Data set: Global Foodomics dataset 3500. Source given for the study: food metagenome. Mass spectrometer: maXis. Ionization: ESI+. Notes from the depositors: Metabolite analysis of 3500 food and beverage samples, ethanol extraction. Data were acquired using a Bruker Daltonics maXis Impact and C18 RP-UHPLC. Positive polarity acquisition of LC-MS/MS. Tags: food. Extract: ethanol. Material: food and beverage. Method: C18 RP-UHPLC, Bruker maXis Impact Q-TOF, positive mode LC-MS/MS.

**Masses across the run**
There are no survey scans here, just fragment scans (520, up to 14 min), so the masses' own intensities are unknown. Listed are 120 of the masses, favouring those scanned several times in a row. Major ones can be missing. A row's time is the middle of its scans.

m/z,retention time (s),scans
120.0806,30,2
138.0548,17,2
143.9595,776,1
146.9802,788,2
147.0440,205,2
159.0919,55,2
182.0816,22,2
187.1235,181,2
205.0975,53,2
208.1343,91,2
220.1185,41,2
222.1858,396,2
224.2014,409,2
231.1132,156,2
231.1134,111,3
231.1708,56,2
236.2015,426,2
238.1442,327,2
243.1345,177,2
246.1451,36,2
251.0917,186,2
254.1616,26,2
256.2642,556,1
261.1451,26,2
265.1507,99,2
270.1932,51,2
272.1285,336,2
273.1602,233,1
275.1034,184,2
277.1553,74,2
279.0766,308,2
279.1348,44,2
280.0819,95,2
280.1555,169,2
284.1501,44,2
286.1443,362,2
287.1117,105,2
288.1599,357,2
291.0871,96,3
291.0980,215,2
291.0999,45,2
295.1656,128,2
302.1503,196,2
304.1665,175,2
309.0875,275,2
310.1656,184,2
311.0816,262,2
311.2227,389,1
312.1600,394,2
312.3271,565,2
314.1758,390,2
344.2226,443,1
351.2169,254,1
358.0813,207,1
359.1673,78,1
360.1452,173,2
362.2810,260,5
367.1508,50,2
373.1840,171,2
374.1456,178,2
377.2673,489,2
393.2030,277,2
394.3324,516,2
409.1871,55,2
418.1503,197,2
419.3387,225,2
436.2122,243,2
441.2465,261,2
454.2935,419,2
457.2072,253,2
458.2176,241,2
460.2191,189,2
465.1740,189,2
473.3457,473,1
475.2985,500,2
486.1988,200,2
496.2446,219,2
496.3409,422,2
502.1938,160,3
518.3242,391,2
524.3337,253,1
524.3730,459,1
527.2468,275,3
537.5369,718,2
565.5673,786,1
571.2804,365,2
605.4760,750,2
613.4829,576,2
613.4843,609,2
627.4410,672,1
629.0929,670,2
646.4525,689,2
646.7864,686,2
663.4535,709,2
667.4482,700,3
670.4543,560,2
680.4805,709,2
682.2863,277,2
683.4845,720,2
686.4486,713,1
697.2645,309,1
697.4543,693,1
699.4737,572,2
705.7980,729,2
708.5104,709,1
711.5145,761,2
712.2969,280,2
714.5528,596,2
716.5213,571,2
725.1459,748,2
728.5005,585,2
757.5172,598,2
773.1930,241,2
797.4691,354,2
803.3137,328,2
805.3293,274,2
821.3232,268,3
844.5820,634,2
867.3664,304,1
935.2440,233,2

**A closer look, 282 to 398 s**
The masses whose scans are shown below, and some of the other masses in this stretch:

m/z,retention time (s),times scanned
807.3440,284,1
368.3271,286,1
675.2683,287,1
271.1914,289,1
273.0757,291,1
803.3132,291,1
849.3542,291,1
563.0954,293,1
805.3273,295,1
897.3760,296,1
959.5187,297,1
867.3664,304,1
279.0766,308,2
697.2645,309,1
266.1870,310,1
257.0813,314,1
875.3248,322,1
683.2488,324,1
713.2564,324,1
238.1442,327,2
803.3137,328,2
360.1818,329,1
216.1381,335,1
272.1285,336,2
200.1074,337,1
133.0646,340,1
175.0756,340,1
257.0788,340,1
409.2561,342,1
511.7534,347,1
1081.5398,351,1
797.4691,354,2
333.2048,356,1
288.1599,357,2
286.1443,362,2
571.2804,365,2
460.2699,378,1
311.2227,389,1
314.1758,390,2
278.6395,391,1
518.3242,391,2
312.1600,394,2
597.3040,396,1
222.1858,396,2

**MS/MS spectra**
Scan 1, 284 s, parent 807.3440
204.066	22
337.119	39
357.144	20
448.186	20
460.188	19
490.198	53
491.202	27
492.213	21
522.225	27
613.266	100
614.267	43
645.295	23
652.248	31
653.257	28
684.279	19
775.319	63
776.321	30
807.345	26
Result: Likely formula C41H50N4O13 ([M+H]+, ion C41H51N4O13+). Class: Tetrapyrroles and derivatives.
Candidates for C41H50N4O13 [M+H]+, with the chance of each:
- 50% C=CC1=C(C)C(Cc2[nH]c(C3c4[nH]c(Cc5[nH]c(C=O)c(C)c5CCOC5OC(CO)C(O)C(O)C5O)c(C)c4C(=O)C3C(=O)OC)c(CCC(=O)O)c2C)NC1=O
- 50% other
Peak assignments:
- m/z 807.345 C41H51N4O13+ precursor
- m/z 775.319 C40H47N4O12+ (CH4O lost)
- m/z 653.257 C35H41O12+
- m/z 652.248 C33H38N3O11+
- m/z 645.295 C40H41N2O6+
- m/z 492.213 C27H30N3O6+
- m/z 491.202 C24H31N2O9+
- m/z 490.198 C27H28N3O6+
- m/z 448.186 C25H26N3O5+
- m/z 357.144 C19H21N2O5+
- m/z 204.066 C11H10NO3+

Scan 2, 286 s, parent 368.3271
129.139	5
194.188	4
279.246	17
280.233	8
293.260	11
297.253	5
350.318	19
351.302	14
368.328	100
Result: Best ion formula, uncertain: C21H42N3O2+.
Peak assignments:
- m/z 368.328 C21H42N3O2+ precursor
- m/z 351.302 C21H39N2O2+ (NH3 lost)
- m/z 350.318 C21H40N3O+ (H2O lost)
- m/z 297.253 C17H33N2O2+ (C4H9N lost)
- m/z 129.139 C7H17N2+

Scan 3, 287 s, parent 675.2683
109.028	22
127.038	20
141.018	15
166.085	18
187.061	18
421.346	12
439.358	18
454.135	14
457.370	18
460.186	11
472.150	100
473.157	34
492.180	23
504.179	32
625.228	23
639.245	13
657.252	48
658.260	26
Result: Best ion formula, uncertain: C35H39N4O10+.
Peak assignments:
- m/z 639.245 C35H35N4O8+ (2 H2O lost)
- m/z 625.228 C34H33N4O8+
- m/z 504.179 C32H26NO5+
- m/z 492.180 C31H26NO5+
- m/z 473.157 C23H25N2O9+
- m/z 472.150 C26H22N3O6+
- m/z 460.186 C26H26N3O5+
- m/z 454.135 C23H22N2O8+•
- m/z 166.085 C7H10N4O+•
- m/z 141.018 C6H5O4+
- m/z 127.038 C4H5N3O2+•
- m/z 109.028 C6H5O2+

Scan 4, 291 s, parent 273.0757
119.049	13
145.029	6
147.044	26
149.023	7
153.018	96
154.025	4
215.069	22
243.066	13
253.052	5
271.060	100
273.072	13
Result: Likely formula C15H12O5 ([M+H]+, ion C15H13O5+).
Peak assignments:
- m/z 273.072 C15H13O5+ precursor
- m/z 215.069 C13H11O3+ (C2H2O2 lost)
- m/z 153.018 C7H5O4+
- m/z 149.023 C8H5O3+
- m/z 147.044 C9H7O2+
- m/z 145.029 C9H5O2+
- m/z 119.049 C8H7O+

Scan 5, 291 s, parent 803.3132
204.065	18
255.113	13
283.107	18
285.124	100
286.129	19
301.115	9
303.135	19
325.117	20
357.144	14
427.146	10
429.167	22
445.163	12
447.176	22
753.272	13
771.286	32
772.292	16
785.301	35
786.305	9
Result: Mass differences fit H2O to 785.301, CH4O to 771.286.

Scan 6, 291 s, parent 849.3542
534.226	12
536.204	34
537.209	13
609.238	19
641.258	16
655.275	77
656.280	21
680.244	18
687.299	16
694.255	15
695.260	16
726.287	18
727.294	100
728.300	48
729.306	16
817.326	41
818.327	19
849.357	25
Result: Mass differences fit CH4O to 817.326, C6H10O5 to 687.299.

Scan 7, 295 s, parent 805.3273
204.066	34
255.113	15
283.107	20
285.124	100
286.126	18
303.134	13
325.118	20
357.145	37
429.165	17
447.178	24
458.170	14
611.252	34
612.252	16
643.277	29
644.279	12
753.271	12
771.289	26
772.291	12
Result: Tentatively Ep-PxB-5, C=CC1=C(C)C(=Cc2[nH]c(C3c4[nH]c(Cc5[nH]c(C=O)c(C)c5CCOC5OC(CO)C(O)C(O)C5O)c(C)c4C(=O)C3C(=O)OC)c(CCC(=O)O)c2C)NC1=O or a related isomer (C41H48N4O13, [M+H]+). This scan alone may not settle the call.
Candidates for C41H48N4O13 [M+H]+, with the chance of each:
- 31% Ep-PxB-5, C=CC1=C(C)C(=Cc2[nH]c(C3c4[nH]c(Cc5[nH]c(C=O)c(C)c5CCOC5OC(CO)C(O)C(O)C5O)c(C)c4C(=O)C3C(=O)OC)c(CCC(=O)O)c2C)NC1=O
- 69% other
Peak assignments:
- m/z 771.289 C40H43N4O12+
- m/z 643.277 C35H39N4O8+
- m/z 611.252 C39H35N2O5+
- m/z 458.170 C26H24N3O5+
- m/z 447.178 C25H25N3O5+•
- m/z 357.145 C19H21N2O5+
- m/z 325.118 C18H17N2O4+
- m/z 303.134 C16H19N2O4+
- m/z 285.124 C16H17N2O3+
- m/z 283.107 C16H15N2O3+
- m/z 255.113 C15H15N2O2+
- m/z 204.066 C11H10NO3+

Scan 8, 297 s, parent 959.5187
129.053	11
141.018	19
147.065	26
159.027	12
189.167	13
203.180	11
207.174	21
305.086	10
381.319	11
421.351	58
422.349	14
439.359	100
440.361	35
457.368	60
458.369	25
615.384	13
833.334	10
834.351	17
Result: Composition C48H79O19+; not identified further.

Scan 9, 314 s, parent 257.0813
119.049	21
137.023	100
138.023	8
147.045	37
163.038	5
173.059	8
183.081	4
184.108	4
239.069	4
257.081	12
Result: Likely isoliquiritigenin, O=C(C=Cc1ccc(O)cc1)c1ccc(O)cc1O or a close isomer (C15H12O4, [M+H]+).
Candidates for C15H12O4 [M+H]+, with the chance of each:
- 21% isoliquiritigenin, O=C(C=Cc1ccc(O)cc1)c1ccc(O)cc1O
- 12% Liquiritigenin, O=C1CC(c2ccc(O)cc2)Oc2cc(O)ccc21
- 67% other
Peak assignments:
- m/z 257.081 C15H13O4+ precursor
- m/z 183.081 C13H11O+ (C2H2O3 lost)
- m/z 173.059 C11H9O2+ (C4H4O2 lost)
- m/z 163.038 C9H7O3+ (C6H6O lost)
- m/z 137.023 C7H5O3+
- m/z 119.049 C8H7O+

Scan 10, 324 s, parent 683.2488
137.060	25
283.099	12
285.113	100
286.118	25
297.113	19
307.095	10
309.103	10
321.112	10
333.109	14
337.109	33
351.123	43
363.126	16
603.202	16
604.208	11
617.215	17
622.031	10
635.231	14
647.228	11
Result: Mass differences fit 2 H2O to 647.228. By mass alone: 137.060 C8H9O2+.

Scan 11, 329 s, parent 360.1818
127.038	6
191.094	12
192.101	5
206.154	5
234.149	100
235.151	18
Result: Composition C20H26NO5+; not identified further. This scan alone may not settle the call.
Peak assignments:
- m/z 234.149 C14H20NO2+
- m/z 206.154 C13H20NO+
- m/z 191.094 C11H13NO2+•

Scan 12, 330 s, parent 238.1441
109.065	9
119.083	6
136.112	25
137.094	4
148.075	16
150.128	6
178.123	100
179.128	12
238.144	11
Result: Likely formula C13H19NO3 ([M+H]+, ion C13H20NO3+).
Peak assignments:
- m/z 238.144 C13H20NO3+ precursor
- m/z 178.123 C11H16NO+ (C2H4O2 lost)
- m/z 150.128 C10H16N+ (C3H4O3 lost)
- m/z 148.075 C9H10NO+ (C4H10O2 lost)
- m/z 136.112 C9H14N+
- m/z 109.065 C7H9O+

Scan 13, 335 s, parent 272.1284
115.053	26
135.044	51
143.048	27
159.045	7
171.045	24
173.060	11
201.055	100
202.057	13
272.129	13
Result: Best ion formula, uncertain: C16H18NO3+. This scan alone may not settle the call.
Peak assignments:
- m/z 272.129 C16H18NO3+ precursor
- m/z 201.055 C12H9O3+ (C4H9N lost)
- m/z 173.060 C11H9O2+ (C5H9NO lost)
- m/z 159.045 C10H7O2+
- m/z 135.044 C8H7O2+
- m/z 115.053 C9H7+

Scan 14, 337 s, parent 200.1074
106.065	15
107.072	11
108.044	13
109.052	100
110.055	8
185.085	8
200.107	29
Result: Tentatively 3-(4-methylanilino)phenol, Cc1ccc(Nc2cccc(O)c2)cc1 or a related isomer (C13H13NO, [M+H]+).
Peak assignments:
- m/z 200.107 C13H14NO+ precursor
- m/z 109.052 C6H7NO+•
- m/z 108.044 C6H6NO+ (C7H8 lost)
- m/z 106.065 C7H8N+ (C6H6O lost)

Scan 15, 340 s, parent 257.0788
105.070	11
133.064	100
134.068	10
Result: [M+Na]+ of C13H14O4; best candidate, uncertain: 1'-Acetoxychavicol acetate, C=CC(OC(C)=O)c1ccc(OC(C)=O)cc1.
Candidates for C13H14O4 [M+Na]+, with the chance of each:
- 62% 1'-Acetoxychavicol acetate, C=CC(OC(C)=O)c1ccc(OC(C)=O)cc1
- 5% 4-hydroxy cinnamyl alcohol diacetate, CC(=O)OCC=Cc1ccc(OC(C)=O)cc1
- 33% other
Peak assignments:
- m/z 133.064 C9H9O+
- m/z 105.070 C8H9+

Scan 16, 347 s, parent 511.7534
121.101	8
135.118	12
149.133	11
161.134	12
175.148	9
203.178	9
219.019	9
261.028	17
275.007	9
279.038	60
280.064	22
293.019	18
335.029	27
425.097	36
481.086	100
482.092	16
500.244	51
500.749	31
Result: By mass alone: 149.133 C11H17+, 121.101 C9H13+.

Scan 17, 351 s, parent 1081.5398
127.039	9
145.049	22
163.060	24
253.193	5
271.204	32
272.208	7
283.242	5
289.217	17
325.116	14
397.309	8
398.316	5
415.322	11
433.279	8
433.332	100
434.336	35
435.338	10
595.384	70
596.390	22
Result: Tentatively CC(CCC1(O)OC2CC3C4CCC5CC(OC6OC(CO)C(OC7OC(CO)C(O)C(O)C7OC7OC(CO)C(O)C(O)C7O)C(O)C6O)C(O)CC5(C)C4CCC3(C)C2C1C)COC1OC(CO)C(O)C(O)C1O or a related isomer (C51H86O25, [M+H-H2O]+).
Peak assignments:
- m/z 595.384 C33H55O9+
- m/z 433.332 C27H45O4+
- m/z 433.279 C22H41O8+
- m/z 397.309 C27H41O2+
- m/z 289.217 C19H29O2+
- m/z 283.242 C21H31+
- m/z 163.060 C6H11O5+
- m/z 145.049 C6H9O4+
- m/z 127.039 C6H7O3+

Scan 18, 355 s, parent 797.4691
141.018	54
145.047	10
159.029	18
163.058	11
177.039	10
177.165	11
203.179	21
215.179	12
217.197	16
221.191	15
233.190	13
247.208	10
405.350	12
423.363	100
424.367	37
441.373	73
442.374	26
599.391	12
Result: Tentatively Soyasaponin III, CC1(C)CC(O)C2(C)CCC3(C)C(=CCC4C5(C)CCC(OC6OC(C(=O)O)C(O)C(O)C6OC6OC(CO)C(O)C(O)C6O)C(C)(CO)C5CCC43C)C2C1 or a related isomer (C42H68O14, [M+H]+). Class: Prenol lipids.
Peak assignments:
- m/z 441.373 C30H49O2+
- m/z 423.363 C30H47O+
- m/z 405.350 C30H45+
- m/z 233.190 C16H25O+
- m/z 215.179 C16H23+
- m/z 203.179 C15H23+
- m/z 177.039 C6H9O6+
- m/z 159.029 C6H7O5+
- m/z 141.018 C6H5O4+

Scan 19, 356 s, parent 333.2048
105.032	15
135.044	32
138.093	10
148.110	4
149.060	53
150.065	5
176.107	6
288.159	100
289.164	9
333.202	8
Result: Best ion formula, uncertain: C18H30NaO4+. This scan alone may not settle the call. Much of the strong signal is not assigned to this ion.

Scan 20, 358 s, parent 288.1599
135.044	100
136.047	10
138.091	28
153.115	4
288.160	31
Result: [M+H]+, C17H21NO3, O1COc2cc(CCC=CC(=O)N3CCCCC3)ccc21, Piperanine [level 2]. Belongs to Organoheterocyclic compounds > Benzodioxoles.
Peak assignments:
- m/z 288.160 C17H22NO3+ precursor
- m/z 138.091 C8H12NO+
- m/z 135.044 C8H7O2+ methylenedioxybenzyl or methoxybenzoyl

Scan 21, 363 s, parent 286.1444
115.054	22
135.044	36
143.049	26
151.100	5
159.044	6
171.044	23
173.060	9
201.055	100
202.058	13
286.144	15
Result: [M+H]+ of Piperine (C17H19NO3); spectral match. O=C(C=CC=Cc1ccc2c(c1)OCO2)N1CCCCC1 No standard was run, so an isomer is possible. Belongs to Alkaloids and derivatives.
Peak assignments:
- m/z 286.144 C17H20NO3+ precursor
- m/z 201.055 C12H9O3+ (C5H11N lost)
- m/z 173.060 C11H9O2+
- m/z 171.044 C11H7O2+
- m/z 159.044 C10H7O2+
- m/z 143.049 C10H7O+
- m/z 135.044 C8H7O2+
- m/z 115.054 C9H7+

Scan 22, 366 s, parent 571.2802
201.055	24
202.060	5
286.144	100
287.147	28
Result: Comes out with scan 21, and the two masses fit one molecule, C17H19NO3, as [M+H]+ there and [2M+H]+ here. That would make the ion C34H39N2O6+.
Peak assignments:
- m/z 286.144 C17H20NO3+
- m/z 201.055 C12H9O3+

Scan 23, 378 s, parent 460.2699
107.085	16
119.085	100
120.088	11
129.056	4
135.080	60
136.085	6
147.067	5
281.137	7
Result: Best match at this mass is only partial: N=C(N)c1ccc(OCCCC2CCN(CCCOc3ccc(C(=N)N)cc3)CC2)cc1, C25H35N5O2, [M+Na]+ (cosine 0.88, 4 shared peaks). By mass alone: 135.080 C9H11O+, 119.085 C9H11+.

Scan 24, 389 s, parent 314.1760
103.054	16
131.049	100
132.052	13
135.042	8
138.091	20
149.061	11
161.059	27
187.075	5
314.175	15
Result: Composition C19H24NO3+; not identified further. Class: Benzodioxoles.
Peak assignments:
- m/z 314.175 C19H24NO3+ precursor
- m/z 187.075 C12H11O2+
- m/z 161.059 C10H9O2+
- m/z 138.091 C8H12NO+
- m/z 131.049 C9H7O+
- m/z 103.054 C8H7+

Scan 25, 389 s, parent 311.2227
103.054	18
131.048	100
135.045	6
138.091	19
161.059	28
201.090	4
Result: Composition C18H31O4+; not identified further. This scan alone may not settle the call.
Peak assignments:
- m/z 161.059 C10H9O2+
- m/z 131.048 C9H7O+
- m/z 103.054 C8H7+

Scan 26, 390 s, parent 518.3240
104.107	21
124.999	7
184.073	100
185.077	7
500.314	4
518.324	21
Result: Level 3: LPC 18:3 | C26H48NO7P | [M+H]+.
Peak assignments:
- m/z 518.324 C26H49NO7P+ precursor
- m/z 500.314 C26H47NO6P+ (H2O lost)
- m/z 184.073 C5H15NO4P+
- m/z 124.999 C2H6O4P+
- m/z 104.107 C5H14NO+

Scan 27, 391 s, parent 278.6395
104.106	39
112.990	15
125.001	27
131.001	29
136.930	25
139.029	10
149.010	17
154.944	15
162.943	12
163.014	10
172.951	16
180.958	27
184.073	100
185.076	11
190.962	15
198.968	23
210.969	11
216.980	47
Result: No confident match or formula.

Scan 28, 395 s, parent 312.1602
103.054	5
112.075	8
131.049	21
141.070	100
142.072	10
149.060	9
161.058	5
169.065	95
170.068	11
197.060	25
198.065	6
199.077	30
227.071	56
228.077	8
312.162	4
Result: Composition C19H22NO3+; not identified further. Class: Benzodioxoles.
Peak assignments:
- m/z 312.162 C19H22NO3+ precursor
- m/z 227.071 C14H11O3+ (C5H11N lost)
- m/z 197.060 C13H9O2+
- m/z 169.065 C12H9O+
- m/z 149.060 C9H9O2+
- m/z 141.070 C11H9+
- m/z 131.049 C9H7O+
- m/z 112.075 C6H10NO+
- m/z 103.054 C8H7+

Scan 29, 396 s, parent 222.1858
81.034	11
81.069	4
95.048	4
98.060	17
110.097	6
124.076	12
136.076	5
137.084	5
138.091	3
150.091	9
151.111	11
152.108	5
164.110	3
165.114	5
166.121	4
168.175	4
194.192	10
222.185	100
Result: Likely the lipid FA 10:2 amide of pyrrolidine (C14H23NO, [M+H]+).
Peak assignments:
- m/z 222.185 C14H24NO+ precursor
- m/z 168.175 C11H22N+ (C3H2O lost)
- m/z 165.114 C10H15NO+•
- m/z 151.111 C10H15O+ (C4H9N lost)
- m/z 150.091 C9H12NO+ (C5H12 lost)
- m/z 138.091 C8H12NO+ (C6H12 lost)
- m/z 137.084 C8H11NO+•
- m/z 136.076 C8H10NO+ (C6H14 lost)
- m/z 124.076 C7H10NO+ (C7H14 lost)
- m/z 110.097 C7H12N+
- m/z 98.060 C5H8NO+
- m/z 81.069 C6H9+
- m/z 81.034 C5H5O+

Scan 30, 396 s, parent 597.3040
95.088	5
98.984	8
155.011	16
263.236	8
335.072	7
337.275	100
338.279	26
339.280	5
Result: Tentatively the lipid LPI 18:2 (C27H49O12P, [M+H]+).
Peak assignments:
- m/z 337.275 C21H37O3+
- m/z 263.236 C18H31O+
- m/z 155.011 C3H8O5P+
- m/z 98.984 H4O4P+

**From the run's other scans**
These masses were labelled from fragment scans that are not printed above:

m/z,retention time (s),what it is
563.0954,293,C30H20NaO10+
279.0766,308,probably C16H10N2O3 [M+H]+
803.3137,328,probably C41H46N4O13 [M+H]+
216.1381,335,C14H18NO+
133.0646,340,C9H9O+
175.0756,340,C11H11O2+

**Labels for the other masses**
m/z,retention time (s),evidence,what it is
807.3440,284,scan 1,probably C41H50N4O13 [M+H]+
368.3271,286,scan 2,tentatively C21H42N3O2+
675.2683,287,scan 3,tentatively C35H39N4O10+
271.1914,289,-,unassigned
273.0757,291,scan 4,probably C15H12O5 [M+H]+
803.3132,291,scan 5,unassigned
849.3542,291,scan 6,unassigned
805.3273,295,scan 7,"tentatively Ep-PxB-5 or an isomer, C41H48N4O13 [M+H]+"
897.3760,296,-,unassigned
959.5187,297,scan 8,probably C48H79O19+
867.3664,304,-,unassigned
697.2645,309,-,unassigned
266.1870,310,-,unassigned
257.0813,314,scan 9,"likely isoliquiritigenin or an isomer, C15H12O4 [M+H]+"
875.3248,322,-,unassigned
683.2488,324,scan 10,unassigned
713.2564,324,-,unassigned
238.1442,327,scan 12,probably C13H19NO3 [M+H]+
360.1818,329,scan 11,probably C20H26NO5+
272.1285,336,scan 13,tentatively C16H18NO3+
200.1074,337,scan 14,"tentatively 3-(4-methylanilino)phenol or an isomer, C13H13NO [M+H]+"
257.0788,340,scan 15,"tentatively 1'-Acetoxychavicol acetate, C13H14O4 [M+Na]+"
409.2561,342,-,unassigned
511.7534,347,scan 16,unassigned
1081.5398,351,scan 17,"tentatively CC(CCC1(O)OC2CC3C4CCC5CC(OC6OC(CO)C(OC7OC(CO)C(O)C(O)C7OC7OC(CO)C(O)C(O)C7O)C(O)C6O)C(O)CC5(C)C4CCC3(C)C2C1C)COC1OC(CO)C(O)C(O)C1O or an isomer, C51H86O25 [M+H-H2O]+"
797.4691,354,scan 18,"tentatively Soyasaponin III or an isomer, C42H68O14 [M+H]+"
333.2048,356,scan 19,tentatively C18H30NaO4+ (the spectrum may be mixed)
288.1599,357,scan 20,"putatively Piperanine, C17H21NO3 [M+H]+"
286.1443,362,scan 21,"putatively Piperine, C17H19NO3 [M+H]+"
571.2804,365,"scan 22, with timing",probably [2M+H]+ of the molecule that gives 286.1443 (putatively Piperine)
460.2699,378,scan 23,unassigned
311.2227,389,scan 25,probably C18H31O4+
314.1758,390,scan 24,C19H24NO3+
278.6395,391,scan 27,unassigned
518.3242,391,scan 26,"LPC 18:3, C26H48NO7P [M+H]+"
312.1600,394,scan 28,C19H22NO3+
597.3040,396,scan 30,"tentatively LPI 18:2, C27H49O12P [M+H]+"
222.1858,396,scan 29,"likely FA 10:2 amide of pyrrolidine, C14H23NO [M+H]+"

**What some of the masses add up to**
- At 362 s, 2 masses probably come from one molecule, putatively Piperine (C17H19NO3): 286.1443 [M+H]+ and 571.2804 [2M+H]+.